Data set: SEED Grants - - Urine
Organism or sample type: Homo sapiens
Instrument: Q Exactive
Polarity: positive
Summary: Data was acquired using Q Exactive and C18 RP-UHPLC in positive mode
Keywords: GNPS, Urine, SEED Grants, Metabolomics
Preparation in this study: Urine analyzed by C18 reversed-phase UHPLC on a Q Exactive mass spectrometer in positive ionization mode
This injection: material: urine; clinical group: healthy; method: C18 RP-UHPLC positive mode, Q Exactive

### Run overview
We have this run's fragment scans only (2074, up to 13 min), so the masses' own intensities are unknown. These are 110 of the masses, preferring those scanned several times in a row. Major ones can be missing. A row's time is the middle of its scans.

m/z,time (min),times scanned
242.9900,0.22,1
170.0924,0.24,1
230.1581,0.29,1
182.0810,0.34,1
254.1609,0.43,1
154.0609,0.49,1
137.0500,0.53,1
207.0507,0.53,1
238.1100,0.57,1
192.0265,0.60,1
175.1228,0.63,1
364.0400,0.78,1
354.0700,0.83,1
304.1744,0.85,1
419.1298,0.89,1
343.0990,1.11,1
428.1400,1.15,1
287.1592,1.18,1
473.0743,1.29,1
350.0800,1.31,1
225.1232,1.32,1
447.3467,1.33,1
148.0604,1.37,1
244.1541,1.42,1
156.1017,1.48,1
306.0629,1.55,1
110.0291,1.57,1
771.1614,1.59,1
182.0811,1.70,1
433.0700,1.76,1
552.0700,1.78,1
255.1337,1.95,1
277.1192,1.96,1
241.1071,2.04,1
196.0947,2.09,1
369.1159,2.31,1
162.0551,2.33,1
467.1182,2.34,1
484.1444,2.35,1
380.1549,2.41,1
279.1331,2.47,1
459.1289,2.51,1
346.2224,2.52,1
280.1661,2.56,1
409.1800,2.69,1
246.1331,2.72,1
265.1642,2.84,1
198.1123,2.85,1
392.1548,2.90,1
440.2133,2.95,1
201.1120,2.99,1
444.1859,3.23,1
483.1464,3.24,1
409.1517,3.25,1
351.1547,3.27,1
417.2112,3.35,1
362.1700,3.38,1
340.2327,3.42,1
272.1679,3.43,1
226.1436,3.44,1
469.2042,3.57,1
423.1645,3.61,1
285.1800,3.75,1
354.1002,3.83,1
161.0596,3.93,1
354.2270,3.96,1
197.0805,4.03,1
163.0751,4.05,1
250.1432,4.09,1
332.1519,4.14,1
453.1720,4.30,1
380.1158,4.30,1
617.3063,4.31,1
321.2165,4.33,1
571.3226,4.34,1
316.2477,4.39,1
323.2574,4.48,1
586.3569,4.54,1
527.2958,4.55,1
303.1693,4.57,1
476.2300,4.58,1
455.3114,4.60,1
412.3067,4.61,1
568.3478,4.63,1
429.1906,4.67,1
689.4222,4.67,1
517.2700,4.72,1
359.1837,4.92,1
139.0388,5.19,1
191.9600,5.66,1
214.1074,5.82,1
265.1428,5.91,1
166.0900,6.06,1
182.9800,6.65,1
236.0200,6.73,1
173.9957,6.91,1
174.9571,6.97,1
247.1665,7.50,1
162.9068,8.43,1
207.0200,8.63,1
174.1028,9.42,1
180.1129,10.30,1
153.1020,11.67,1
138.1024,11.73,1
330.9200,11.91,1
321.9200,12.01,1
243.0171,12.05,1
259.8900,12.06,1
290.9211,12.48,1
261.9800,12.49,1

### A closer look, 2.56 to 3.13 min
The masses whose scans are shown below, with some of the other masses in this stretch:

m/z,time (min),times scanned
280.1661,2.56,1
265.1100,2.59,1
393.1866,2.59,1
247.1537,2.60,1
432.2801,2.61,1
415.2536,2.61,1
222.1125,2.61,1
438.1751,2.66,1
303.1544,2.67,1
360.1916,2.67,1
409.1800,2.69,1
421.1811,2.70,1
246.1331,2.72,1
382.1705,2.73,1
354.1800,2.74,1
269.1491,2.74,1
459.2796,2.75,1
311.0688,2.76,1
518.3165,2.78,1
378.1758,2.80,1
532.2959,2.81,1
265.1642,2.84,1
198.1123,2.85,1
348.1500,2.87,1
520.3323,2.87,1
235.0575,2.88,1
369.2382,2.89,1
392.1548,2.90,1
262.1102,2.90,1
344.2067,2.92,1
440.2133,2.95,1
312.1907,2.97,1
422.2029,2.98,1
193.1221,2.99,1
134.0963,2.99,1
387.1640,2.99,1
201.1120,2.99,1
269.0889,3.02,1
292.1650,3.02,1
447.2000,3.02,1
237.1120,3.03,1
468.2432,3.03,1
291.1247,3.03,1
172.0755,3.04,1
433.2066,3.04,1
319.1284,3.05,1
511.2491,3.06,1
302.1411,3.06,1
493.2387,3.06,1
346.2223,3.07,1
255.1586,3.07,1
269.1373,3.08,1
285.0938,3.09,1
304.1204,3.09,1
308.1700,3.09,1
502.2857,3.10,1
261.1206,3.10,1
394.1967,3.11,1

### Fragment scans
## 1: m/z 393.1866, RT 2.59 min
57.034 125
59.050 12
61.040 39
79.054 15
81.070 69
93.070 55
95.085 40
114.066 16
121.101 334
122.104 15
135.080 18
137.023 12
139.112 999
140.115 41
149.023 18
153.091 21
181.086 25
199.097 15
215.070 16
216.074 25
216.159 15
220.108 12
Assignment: Tentative composition C16H29N2O9+. Another ion of the same compound would help confirm this.
Fragment ions: m/z 139.112 C9H15O+; m/z 121.101 C9H13+; m/z 93.070 C7H9+; m/z 81.070 C6H9+; m/z 57.034 C3H5O+

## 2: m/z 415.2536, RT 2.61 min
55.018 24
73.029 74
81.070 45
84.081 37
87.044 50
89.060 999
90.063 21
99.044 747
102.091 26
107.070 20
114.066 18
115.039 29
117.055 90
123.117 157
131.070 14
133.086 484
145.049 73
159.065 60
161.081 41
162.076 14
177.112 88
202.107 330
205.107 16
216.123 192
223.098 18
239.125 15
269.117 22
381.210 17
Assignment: [M+H]+ of C18H38O10, probably Nonaethylene glycol, OCCOCCOCCOCCOCCOCCOCCOCCOCCO.
Fragment ions: m/z 177.112 C8H17O4+ (*CCOCCOCCOCCO); m/z 161.081 C7H13O4+; m/z 159.065 C7H11O4+; m/z 145.049 C6H9O4+; m/z 133.086 C6H13O3+ (*CCOCCOCCO); m/z 123.117 C9H15+; m/z 117.055 C5H9O3+; m/z 99.044 C5H7O2+; m/z 89.060 C4H9O2+ (*CCOCCO); m/z 87.044 C4H7O2+; m/z 81.070 C6H9+; m/z 73.029 C3H5O2+
Candidates for C18H38O10 [M+H]+, with the chance of each: Nonaethylene glycol, OCCOCCOCCOCCOCCOCCOCCOCCOCCO 76%; none of these 24%

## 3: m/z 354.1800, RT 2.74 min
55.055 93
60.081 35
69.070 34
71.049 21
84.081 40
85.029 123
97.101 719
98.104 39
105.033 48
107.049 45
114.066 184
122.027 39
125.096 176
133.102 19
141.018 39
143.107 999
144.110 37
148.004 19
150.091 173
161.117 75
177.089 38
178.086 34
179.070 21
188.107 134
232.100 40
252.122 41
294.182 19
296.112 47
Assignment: By mass alone: 150.091 C9H12NO+, 143.107 C8H15O2+, 114.066 C4H8N3O+, 97.101 C7H13+, 85.029 C4H5O2+, 55.055 C4H7+. Ranked ion formulas (unconfirmed): C20H24N3O3+ 0.28.

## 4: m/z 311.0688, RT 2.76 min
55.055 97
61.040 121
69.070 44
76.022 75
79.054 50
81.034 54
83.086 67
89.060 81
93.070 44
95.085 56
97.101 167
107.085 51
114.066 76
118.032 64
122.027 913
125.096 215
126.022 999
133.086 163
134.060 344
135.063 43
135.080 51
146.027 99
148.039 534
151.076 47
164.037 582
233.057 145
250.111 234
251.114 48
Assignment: Ion C13H15N2O5S+, likely [M+H]+ of C13H14N2O5S; structure open. Likely class: Carboxylic acids and derivatives. This scan alone may not settle the call.
Fragment ions: m/z 164.037 C5H10NO3S+; m/z 151.076 C9H11O2+; m/z 148.039 C8H6NO2+; m/z 146.027 C5H8NO2S+; m/z 135.080 C9H11O+; m/z 134.060 C8H8NO+; m/z 126.022 C2H8NO3S+; m/z 122.027 C3H8NO2S+; m/z 118.032 C4H8NOS+; m/z 107.085 C8H11+; m/z 95.085 C7H11+; m/z 93.070 C7H9+; m/z 89.060 C4H9O2+; m/z 83.086 C6H11+; m/z 81.034 C5H5O+; m/z 79.054 C6H7+; m/z 76.022 C2H6NS+; m/z 69.070 C5H9+; m/z 55.055 C4H7+

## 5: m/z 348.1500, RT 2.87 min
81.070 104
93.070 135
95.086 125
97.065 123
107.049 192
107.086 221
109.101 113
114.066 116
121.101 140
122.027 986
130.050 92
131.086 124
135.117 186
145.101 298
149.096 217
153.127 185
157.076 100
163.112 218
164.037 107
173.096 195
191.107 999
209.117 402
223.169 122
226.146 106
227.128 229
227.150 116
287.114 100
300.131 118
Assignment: By mass alone: 157.076 C10H9N2+, 145.101 C11H13+, 135.117 C10H15+, 131.086 C10H11+, 130.050 C5H8NO3+, 121.101 C9H13+, 114.066 C4H8N3O+, 109.101 C8H13+, 107.086 C8H11+, 107.049 C7H7O+, 97.065 C6H9O+, 95.086 C7H11+, 93.070 C7H9+, 81.070 C6H9+.

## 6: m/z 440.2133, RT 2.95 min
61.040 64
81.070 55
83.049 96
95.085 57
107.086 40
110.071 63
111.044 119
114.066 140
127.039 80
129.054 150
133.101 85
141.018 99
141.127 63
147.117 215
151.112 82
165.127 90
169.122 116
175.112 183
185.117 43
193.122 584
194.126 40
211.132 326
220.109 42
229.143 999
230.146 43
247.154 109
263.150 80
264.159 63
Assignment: By mass alone: 169.122 C10H17O2+, 165.127 C11H17O+, 151.112 C10H15O+, 147.117 C11H15+, 141.127 C9H17O+, 133.101 C10H13+, 129.054 C6H9O3+, 114.066 C4H8N3O+, 111.044 C6H7O2+, 110.071 C5H8N3+, 95.085 C7H11+, 83.049 C5H7O+, 81.070 C6H9+. Ranked ion formulas (unconfirmed): C19H30N5O7+ 0.21.

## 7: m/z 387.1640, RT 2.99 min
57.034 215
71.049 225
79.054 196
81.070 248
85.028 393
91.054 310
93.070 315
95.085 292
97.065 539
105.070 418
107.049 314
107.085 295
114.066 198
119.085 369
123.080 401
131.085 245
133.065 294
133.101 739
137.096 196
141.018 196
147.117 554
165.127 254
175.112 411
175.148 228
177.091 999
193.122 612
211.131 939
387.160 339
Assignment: By mass alone: 165.127 C11H17O+, 147.117 C11H15+, 141.018 C6H5O4+, 133.101 C10H13+, 131.085 C10H11+, 123.080 C8H11O+, 119.085 C9H11+, 114.066 C4H8N3O+, 107.085 C8H11+, 107.049 C7H7O+, 105.070 C8H9+, 97.065 C6H9O+, 95.085 C7H11+, 93.070 C7H9+, 91.054 C7H7+, 85.028 C4H5O2+, 81.070 C6H9+, 79.054 C6H7+, 71.049 C4H7O+, 57.034 C3H5O+. Possible markers: 91.054 (benzyl or tropylium).

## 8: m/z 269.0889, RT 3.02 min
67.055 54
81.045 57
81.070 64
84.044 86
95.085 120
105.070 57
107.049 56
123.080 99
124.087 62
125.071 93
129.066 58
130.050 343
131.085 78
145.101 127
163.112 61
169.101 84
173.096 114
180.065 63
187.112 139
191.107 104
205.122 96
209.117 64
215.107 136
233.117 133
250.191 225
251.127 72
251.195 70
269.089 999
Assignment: [M+Na]+ of C13H14N2O3; best candidate, uncertain: Antineoplaston A10, O=C1CCC(NC(=O)Cc2ccccc2)C(=O)N1. Another ion of the same compound would help confirm this.
Fragment ions: m/z 269.089 C13H14N2NaO3+ precursor; m/z 180.065 C9H10NO3+ loss of C4H4NNa; m/z 173.096 C12H13O+ loss of CHN2NaO2; m/z 145.101 C11H13+; m/z 131.085 C10H11+; m/z 130.050 C5H8NO3+; m/z 129.066 C5H9N2O2+; m/z 125.071 C6H9N2O+; m/z 123.080 C8H11O+; m/z 107.049 C7H7O+; m/z 105.070 C8H9+; m/z 95.085 C7H11+; m/z 84.044 C4H6NO+; m/z 81.070 C6H9+; m/z 81.045 C4H5N2+; m/z 67.055 C5H7+

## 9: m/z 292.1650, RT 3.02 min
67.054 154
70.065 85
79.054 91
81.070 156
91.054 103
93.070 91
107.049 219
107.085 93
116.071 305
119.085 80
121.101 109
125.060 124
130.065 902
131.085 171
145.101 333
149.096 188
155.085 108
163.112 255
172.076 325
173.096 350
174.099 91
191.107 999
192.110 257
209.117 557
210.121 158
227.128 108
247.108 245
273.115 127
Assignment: Ion C15H22N3O3+, likely [M+NH4]+ of C15H18N2O3; structure open.
Fragment ions: m/z 247.108 C13H15N2O3+ loss of C2H7N; m/z 209.117 C12H17O3+ loss of C3H5N3; m/z 191.107 C12H15O2+; m/z 173.096 C12H13O+; m/z 172.076 C11H10NO+; m/z 163.112 C11H15O+; m/z 155.085 C12H11+; m/z 149.096 C10H13O+; m/z 145.101 C11H13+; m/z 131.085 C10H11+; m/z 130.065 C9H8N+; m/z 125.060 C7H9O2+; m/z 121.101 C9H13+; m/z 119.085 C9H11+; m/z 116.071 C5H10NO2+; m/z 107.085 C8H11+; m/z 107.049 C7H7O+; m/z 93.070 C7H9+; m/z 91.054 C7H7+; m/z 81.070 C6H9+; m/z 79.054 C6H7+; m/z 70.065 C4H8N+; m/z 67.054 C5H7+

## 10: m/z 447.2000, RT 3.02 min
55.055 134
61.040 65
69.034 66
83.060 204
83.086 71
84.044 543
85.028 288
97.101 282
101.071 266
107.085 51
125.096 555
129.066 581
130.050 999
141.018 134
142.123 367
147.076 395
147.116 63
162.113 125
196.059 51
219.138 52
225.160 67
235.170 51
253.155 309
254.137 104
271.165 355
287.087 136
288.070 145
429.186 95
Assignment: By mass alone: 162.113 C7H16NO3+, 147.116 C11H15+, 147.076 C5H11N2O3+, 142.123 C8H16NO+, 130.050 C5H8NO3+, 129.066 C5H9N2O2+, 125.096 C8H13O+, 107.085 C8H11+, 101.071 C4H9N2O+, 97.101 C7H13+, 85.028 C4H5O2+, 84.044 C4H6NO+, 83.086 C6H11+, 83.060 C4H7N2+, 69.034 C4H5O+, 55.055 C4H7+. Possible markers: 84.044 (glutamate or glutamine fragment). Ranked ion formulas (unconfirmed): C23H28N4NaO4+ 0.09.

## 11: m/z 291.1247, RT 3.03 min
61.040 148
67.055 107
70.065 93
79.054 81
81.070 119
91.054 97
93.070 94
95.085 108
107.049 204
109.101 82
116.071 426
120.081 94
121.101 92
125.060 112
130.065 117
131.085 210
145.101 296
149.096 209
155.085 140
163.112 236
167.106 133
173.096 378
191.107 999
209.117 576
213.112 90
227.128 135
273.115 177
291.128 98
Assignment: Precursor loses H2O to 273.115. By mass alone: 163.112 C11H15O+, 155.085 C12H11+, 149.096 C10H13O+, 145.101 C11H13+, 131.085 C10H11+, 130.065 C9H8N+, 125.060 C7H9O2+, 121.101 C9H13+, 120.081 C8H10N+, 109.101 C8H13+, 107.049 C7H7O+, 95.085 C7H11+, 93.070 C7H9+, 91.054 C7H7+, 81.070 C6H9+, 79.054 C6H7+, 70.065 C4H8N+, 67.055 C5H7+.

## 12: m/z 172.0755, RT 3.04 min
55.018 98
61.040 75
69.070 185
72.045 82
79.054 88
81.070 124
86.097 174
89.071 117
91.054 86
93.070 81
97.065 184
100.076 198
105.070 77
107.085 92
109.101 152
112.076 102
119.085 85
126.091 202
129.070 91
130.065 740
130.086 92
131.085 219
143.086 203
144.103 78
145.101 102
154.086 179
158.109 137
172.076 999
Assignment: Ion formula C11H10NO+; adduct and structure open.

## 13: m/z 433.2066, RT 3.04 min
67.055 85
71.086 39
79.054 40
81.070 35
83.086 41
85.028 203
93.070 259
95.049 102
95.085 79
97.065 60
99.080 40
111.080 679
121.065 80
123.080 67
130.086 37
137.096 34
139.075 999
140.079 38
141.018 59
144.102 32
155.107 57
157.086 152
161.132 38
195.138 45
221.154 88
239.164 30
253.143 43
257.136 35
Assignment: Ion C20H33O10+, likely [M+H]+ of C20H32O10; structure open.
Fragment ions: m/z 253.143 C14H21O4+; m/z 221.154 C14H21O2+; m/z 195.138 C12H19O2+; m/z 157.086 C8H13O3+; m/z 155.107 C9H15O2+; m/z 141.018 C6H5O4+; m/z 139.075 C8H11O2+; m/z 123.080 C8H11O+; m/z 121.065 C8H9O+; m/z 111.080 C7H11O+; m/z 99.080 C6H11O+; m/z 97.065 C6H9O+; m/z 95.085 C7H11+; m/z 95.049 C6H7O+; m/z 93.070 C7H9+; m/z 85.028 C4H5O2+; m/z 83.086 C6H11+; m/z 79.054 C6H7+; m/z 67.055 C5H7+

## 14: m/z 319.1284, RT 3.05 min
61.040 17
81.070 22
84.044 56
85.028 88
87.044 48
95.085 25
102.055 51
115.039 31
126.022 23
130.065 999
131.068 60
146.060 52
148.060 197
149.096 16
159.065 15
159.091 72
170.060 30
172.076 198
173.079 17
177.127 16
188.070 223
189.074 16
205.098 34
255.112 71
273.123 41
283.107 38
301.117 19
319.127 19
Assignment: [M+H]+ of C16H18N2O5, probably 2-[3-(1H-indol-3-yl)propanoylamino]pentanedioic acid, O=C(O)CCC(NC(=O)CCc1c[nH]c2ccccc12)C(=O)O. Likely class: Carboxylic acids and derivatives.
Fragment ions: m/z 319.127 C16H19N2O5+ precursor; m/z 273.123 C15H17N2O3+ loss of CH2O2; m/z 255.112 C15H15N2O2+ loss of CH2O2 + H2O; m/z 188.070 C11H10NO2+; m/z 172.076 C11H10NO+ (*C(=O)CCc1c[nH]c2ccccc12); m/z 159.091 C10H11N2+; m/z 148.060 C5H10NO4+ (*NC(CCC(=O)O)C(=O)O); m/z 146.060 C9H8NO+; m/z 130.065 C9H8N+ indolylmethyl (quinolinium); m/z 102.055 C4H8NO2+; m/z 87.044 C4H7O2+; m/z 85.028 C4H5O2+; m/z 84.044 C4H6NO+
Candidates for C16H18N2O5 [M+H]+, with the chance of each: 2-[3-(1H-indol-3-yl)propanoylamino]pentanedioic acid, O=C(O)CCC(NC(=O)CCc1c[nH]c2ccccc12)C(=O)O 74%; 2-(3-indol-1-ylpropanoylamino)pentanedioic acid, O=C(O)CCC(NC(=O)CCn1ccc2ccccc21)C(=O)O 4%; none of these 22%

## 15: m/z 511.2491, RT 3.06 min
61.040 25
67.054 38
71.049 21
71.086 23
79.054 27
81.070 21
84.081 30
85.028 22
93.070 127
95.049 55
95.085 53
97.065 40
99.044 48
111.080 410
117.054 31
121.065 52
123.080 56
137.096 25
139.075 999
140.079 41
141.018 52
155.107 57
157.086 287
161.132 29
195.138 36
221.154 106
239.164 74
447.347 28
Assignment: By mass alone: 157.086 C8H13O3+, 155.107 C9H15O2+, 123.080 C8H11O+, 121.065 C8H9O+, 111.080 C7H11O+, 95.085 C7H11+, 95.049 C6H7O+, 93.070 C7H9+. Ranked ion formulas (unconfirmed): C33H35O5+ 0.09.

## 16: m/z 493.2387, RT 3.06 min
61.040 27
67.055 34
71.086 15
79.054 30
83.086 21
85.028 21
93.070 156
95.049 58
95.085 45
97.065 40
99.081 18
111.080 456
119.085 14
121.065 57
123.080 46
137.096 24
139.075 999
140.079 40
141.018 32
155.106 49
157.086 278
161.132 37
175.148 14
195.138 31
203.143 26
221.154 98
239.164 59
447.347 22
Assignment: By mass alone: 157.086 C8H13O3+, 121.065 C8H9O+, 111.080 C7H11O+, 95.049 C6H7O+, 93.070 C7H9+.

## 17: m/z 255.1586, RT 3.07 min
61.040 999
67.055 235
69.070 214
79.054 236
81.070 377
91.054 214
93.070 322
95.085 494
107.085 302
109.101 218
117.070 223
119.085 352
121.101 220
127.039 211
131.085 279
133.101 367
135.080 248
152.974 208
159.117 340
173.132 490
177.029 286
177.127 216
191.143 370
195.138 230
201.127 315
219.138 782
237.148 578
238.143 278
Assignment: Ion C14H23O4+, likely [M+H]+ of C14H22O4; structure open.
Fragment ions: m/z 237.148 C14H21O3+ loss of H2O; m/z 219.138 C14H19O2+ loss of 2 H2O; m/z 201.127 C14H17O+ loss of 3 H2O; m/z 195.138 C12H19O2+ loss of C2H4O2; m/z 191.143 C13H19O+ loss of CH2O2 + H2O; m/z 177.127 C12H17O+ loss of C2H6O3; m/z 173.132 C13H17+; m/z 159.117 C12H15+; m/z 135.080 C9H11O+; m/z 133.101 C10H13+; m/z 131.085 C10H11+; m/z 127.039 C6H7O3+; m/z 121.101 C9H13+; m/z 119.085 C9H11+; m/z 117.070 C9H9+; m/z 109.101 C8H13+; m/z 107.085 C8H11+; m/z 95.085 C7H11+; m/z 93.070 C7H9+; m/z 91.054 C7H7+; m/z 81.070 C6H9+; m/z 79.054 C6H7+; m/z 69.070 C5H9+; m/z 67.055 C5H7+
Candidates for C14H22O4 [M+H]+, with the chance of each: aspergillide A, CC1CCCC=CC2CCC(O)C(CC(=O)O1)O2 11%; CC1CCCC=CC(O)CCC(O)C=CC(=O)O1 (in silico) 5%; none of these 84%

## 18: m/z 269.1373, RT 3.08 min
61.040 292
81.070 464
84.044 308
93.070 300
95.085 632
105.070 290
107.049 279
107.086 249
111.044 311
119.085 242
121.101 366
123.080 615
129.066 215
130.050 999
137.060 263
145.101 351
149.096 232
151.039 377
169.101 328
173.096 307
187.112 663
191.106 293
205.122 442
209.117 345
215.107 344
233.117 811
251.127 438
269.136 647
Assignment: Precursor loses H2O to 251.127, 2 H2O to 233.117, CH2O2 + H2O to 205.122, C6H10O4 to 123.080. By mass alone: 149.096 C10H13O+, 145.101 C11H13+, 123.080 C8H11O+, 121.101 C9H13+, 119.085 C9H11+, 111.044 C6H7O2+, 107.086 C8H11+, 105.070 C8H9+, 95.085 C7H11+, 93.070 C7H9+, 84.044 C4H6NO+, 81.070 C6H9+. Possible markers: 84.044 (glutamate or glutamine fragment).

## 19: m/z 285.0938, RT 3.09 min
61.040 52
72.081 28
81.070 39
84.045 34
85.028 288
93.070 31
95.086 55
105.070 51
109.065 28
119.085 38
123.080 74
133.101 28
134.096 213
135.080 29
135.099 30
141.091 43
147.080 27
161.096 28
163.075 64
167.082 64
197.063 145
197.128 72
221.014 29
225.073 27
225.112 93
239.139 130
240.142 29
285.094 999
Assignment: By mass alone: 134.096 C9H12N+, 133.101 C10H13+, 123.080 C8H11O+, 119.085 C9H11+, 109.065 C7H9O+, 105.070 C8H9+, 95.086 C7H11+, 93.070 C7H9+, 85.028 C4H5O2+, 84.045 C4H6NO+, 81.070 C6H9+, 72.081 C4H10N+.

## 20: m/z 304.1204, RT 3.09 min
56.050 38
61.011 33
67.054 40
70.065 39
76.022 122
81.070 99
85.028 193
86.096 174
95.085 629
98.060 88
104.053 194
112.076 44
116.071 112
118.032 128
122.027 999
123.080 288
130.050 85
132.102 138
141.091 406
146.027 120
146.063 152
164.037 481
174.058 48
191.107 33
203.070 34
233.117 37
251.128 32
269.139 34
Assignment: Ion C13H22NO5S+, likely [M+H]+ of C13H21NO5S; structure open.
Fragment ions: m/z 174.058 C7H12NO2S+; m/z 164.037 C5H10NO3S+; m/z 146.063 C6H12NOS+; m/z 146.027 C5H8NO2S+; m/z 141.091 C8H13O2+; m/z 132.102 C6H14NO2+; m/z 130.050 C5H8NO3+; m/z 123.080 C8H11O+; m/z 122.027 C3H8NO2S+; m/z 118.032 C4H8NOS+; m/z 116.071 C5H10NO2+; m/z 112.076 C6H10NO+; m/z 104.053 C4H10NS+; m/z 98.060 C5H8NO+; m/z 95.085 C7H11+; m/z 86.096 C5H12N+; m/z 85.028 C4H5O2+; m/z 81.070 C6H9+; m/z 76.022 C2H6NS+

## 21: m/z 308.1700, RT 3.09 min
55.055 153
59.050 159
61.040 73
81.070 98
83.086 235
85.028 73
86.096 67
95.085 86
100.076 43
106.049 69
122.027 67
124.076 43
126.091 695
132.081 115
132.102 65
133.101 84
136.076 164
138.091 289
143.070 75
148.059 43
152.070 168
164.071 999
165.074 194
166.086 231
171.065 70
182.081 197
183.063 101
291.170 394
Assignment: Tentative composition C14H22N5O3+. The call may need more than this one scan.
Fragment ions: m/z 291.170 C14H21N5O2+•; m/z 182.081 C9H12NO3+; m/z 166.086 C9H12NO2+; m/z 164.071 C9H10NO2+; m/z 152.070 C8H10NO2+; m/z 143.070 C7H11O3+; m/z 138.091 C8H12NO+; m/z 136.076 C8H10NO+; m/z 133.101 C10H13+; m/z 132.102 C6H14NO2+; m/z 132.081 C9H10N+; m/z 126.091 C7H12NO+; m/z 124.076 C7H10NO+; m/z 100.076 C5H10NO+; m/z 95.085 C7H11+; m/z 86.096 C5H12N+; m/z 85.028 C4H5O2+; m/z 83.086 C6H11+; m/z 81.070 C6H9+; m/z 59.050 C3H7O+; m/z 55.055 C4H7+

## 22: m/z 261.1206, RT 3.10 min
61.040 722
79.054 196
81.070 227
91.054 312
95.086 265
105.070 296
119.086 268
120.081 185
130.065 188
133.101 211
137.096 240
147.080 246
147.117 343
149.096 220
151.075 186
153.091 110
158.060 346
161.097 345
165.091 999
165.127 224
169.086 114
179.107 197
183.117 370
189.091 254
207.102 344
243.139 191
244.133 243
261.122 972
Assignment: By mass alone: 165.127 C11H17O+, 149.096 C10H13O+, 137.096 C9H13O+, 133.101 C10H13+, 120.081 C8H10N+, 119.086 C9H11+, 105.070 C8H9+, 95.086 C7H11+, 91.054 C7H7+, 81.070 C6H9+, 79.054 C6H7+. Possible markers: 120.081 (phenylalanine immonium), 91.054 (benzyl or tropylium).

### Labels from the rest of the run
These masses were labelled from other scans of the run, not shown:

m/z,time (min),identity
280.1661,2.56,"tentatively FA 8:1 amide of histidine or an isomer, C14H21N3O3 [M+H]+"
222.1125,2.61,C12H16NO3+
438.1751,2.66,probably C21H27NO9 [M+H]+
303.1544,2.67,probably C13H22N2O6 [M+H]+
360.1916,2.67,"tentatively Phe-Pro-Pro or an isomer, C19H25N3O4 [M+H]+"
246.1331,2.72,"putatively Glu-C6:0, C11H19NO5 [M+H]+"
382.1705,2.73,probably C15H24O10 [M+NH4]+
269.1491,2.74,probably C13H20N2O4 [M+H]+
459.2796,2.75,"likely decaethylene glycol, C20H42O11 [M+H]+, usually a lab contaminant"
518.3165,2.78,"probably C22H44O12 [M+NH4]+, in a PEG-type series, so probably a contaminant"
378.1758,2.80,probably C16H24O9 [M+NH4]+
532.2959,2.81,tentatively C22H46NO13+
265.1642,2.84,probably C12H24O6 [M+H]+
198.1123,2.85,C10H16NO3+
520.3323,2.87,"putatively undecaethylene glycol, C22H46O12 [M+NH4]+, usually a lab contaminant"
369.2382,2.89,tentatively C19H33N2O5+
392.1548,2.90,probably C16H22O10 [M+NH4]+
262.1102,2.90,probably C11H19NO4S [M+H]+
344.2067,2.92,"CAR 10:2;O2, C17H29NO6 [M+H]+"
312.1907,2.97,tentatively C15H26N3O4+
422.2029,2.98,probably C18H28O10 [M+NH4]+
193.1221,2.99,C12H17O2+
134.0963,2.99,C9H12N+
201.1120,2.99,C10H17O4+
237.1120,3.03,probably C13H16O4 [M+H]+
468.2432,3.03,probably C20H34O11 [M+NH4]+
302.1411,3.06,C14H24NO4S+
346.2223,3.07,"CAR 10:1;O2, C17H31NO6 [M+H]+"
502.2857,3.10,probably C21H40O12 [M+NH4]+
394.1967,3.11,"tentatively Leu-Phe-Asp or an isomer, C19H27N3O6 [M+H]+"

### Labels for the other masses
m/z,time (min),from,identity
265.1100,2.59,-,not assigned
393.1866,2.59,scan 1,tentatively C16H29N2O9+
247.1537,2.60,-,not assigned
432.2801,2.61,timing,"probably [M+NH4]+ of the molecule that gives 415.2536 (likely Nonaethylene glycol), usually a lab contaminant"
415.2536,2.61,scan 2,"likely Nonaethylene glycol, C18H38O10 [M+H]+, usually a lab contaminant"
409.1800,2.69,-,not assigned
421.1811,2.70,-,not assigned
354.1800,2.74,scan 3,not assigned
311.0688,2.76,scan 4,probably C13H14N2O5S [M+H]+
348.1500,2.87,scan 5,not assigned
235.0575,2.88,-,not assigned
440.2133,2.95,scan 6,not assigned
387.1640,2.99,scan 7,not assigned
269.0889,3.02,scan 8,"tentatively Antineoplaston A10, C13H14N2O3 [M+Na]+"
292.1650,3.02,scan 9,probably C15H18N2O3 [M+NH4]+
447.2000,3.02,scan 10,not assigned
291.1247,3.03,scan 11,not assigned
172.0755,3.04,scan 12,probably C11H10NO+
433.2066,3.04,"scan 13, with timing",probably [M+H-H2O]+ of the molecule that gives 468.2432 (C20H34O11)
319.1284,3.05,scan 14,"likely 2-[3-(1H-indol-3-yl)propanoylamino]pentanedioic acid, C16H18N2O5 [M+H]+"
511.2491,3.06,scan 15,not assigned
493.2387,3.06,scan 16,not assigned
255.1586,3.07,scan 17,probably C14H22O4 [M+H]+
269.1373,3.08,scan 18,not assigned
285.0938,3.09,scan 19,not assigned
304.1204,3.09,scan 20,probably C13H21NO5S [M+H]+
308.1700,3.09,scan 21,tentatively C14H22N5O3+
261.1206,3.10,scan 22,not assigned

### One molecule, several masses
- At 2.61 min, 2 masses probably come from one molecule, likely Nonaethylene glycol (C18H38O10), usually a lab contaminant: 415.2536 [M+H]+ and 432.2801 [M+NH4]+.
- At 3.03 min, 2 masses probably come from one molecule, C20H34O11: 468.2432 [M+NH4]+ and 433.2066 [M+H-H2O]+.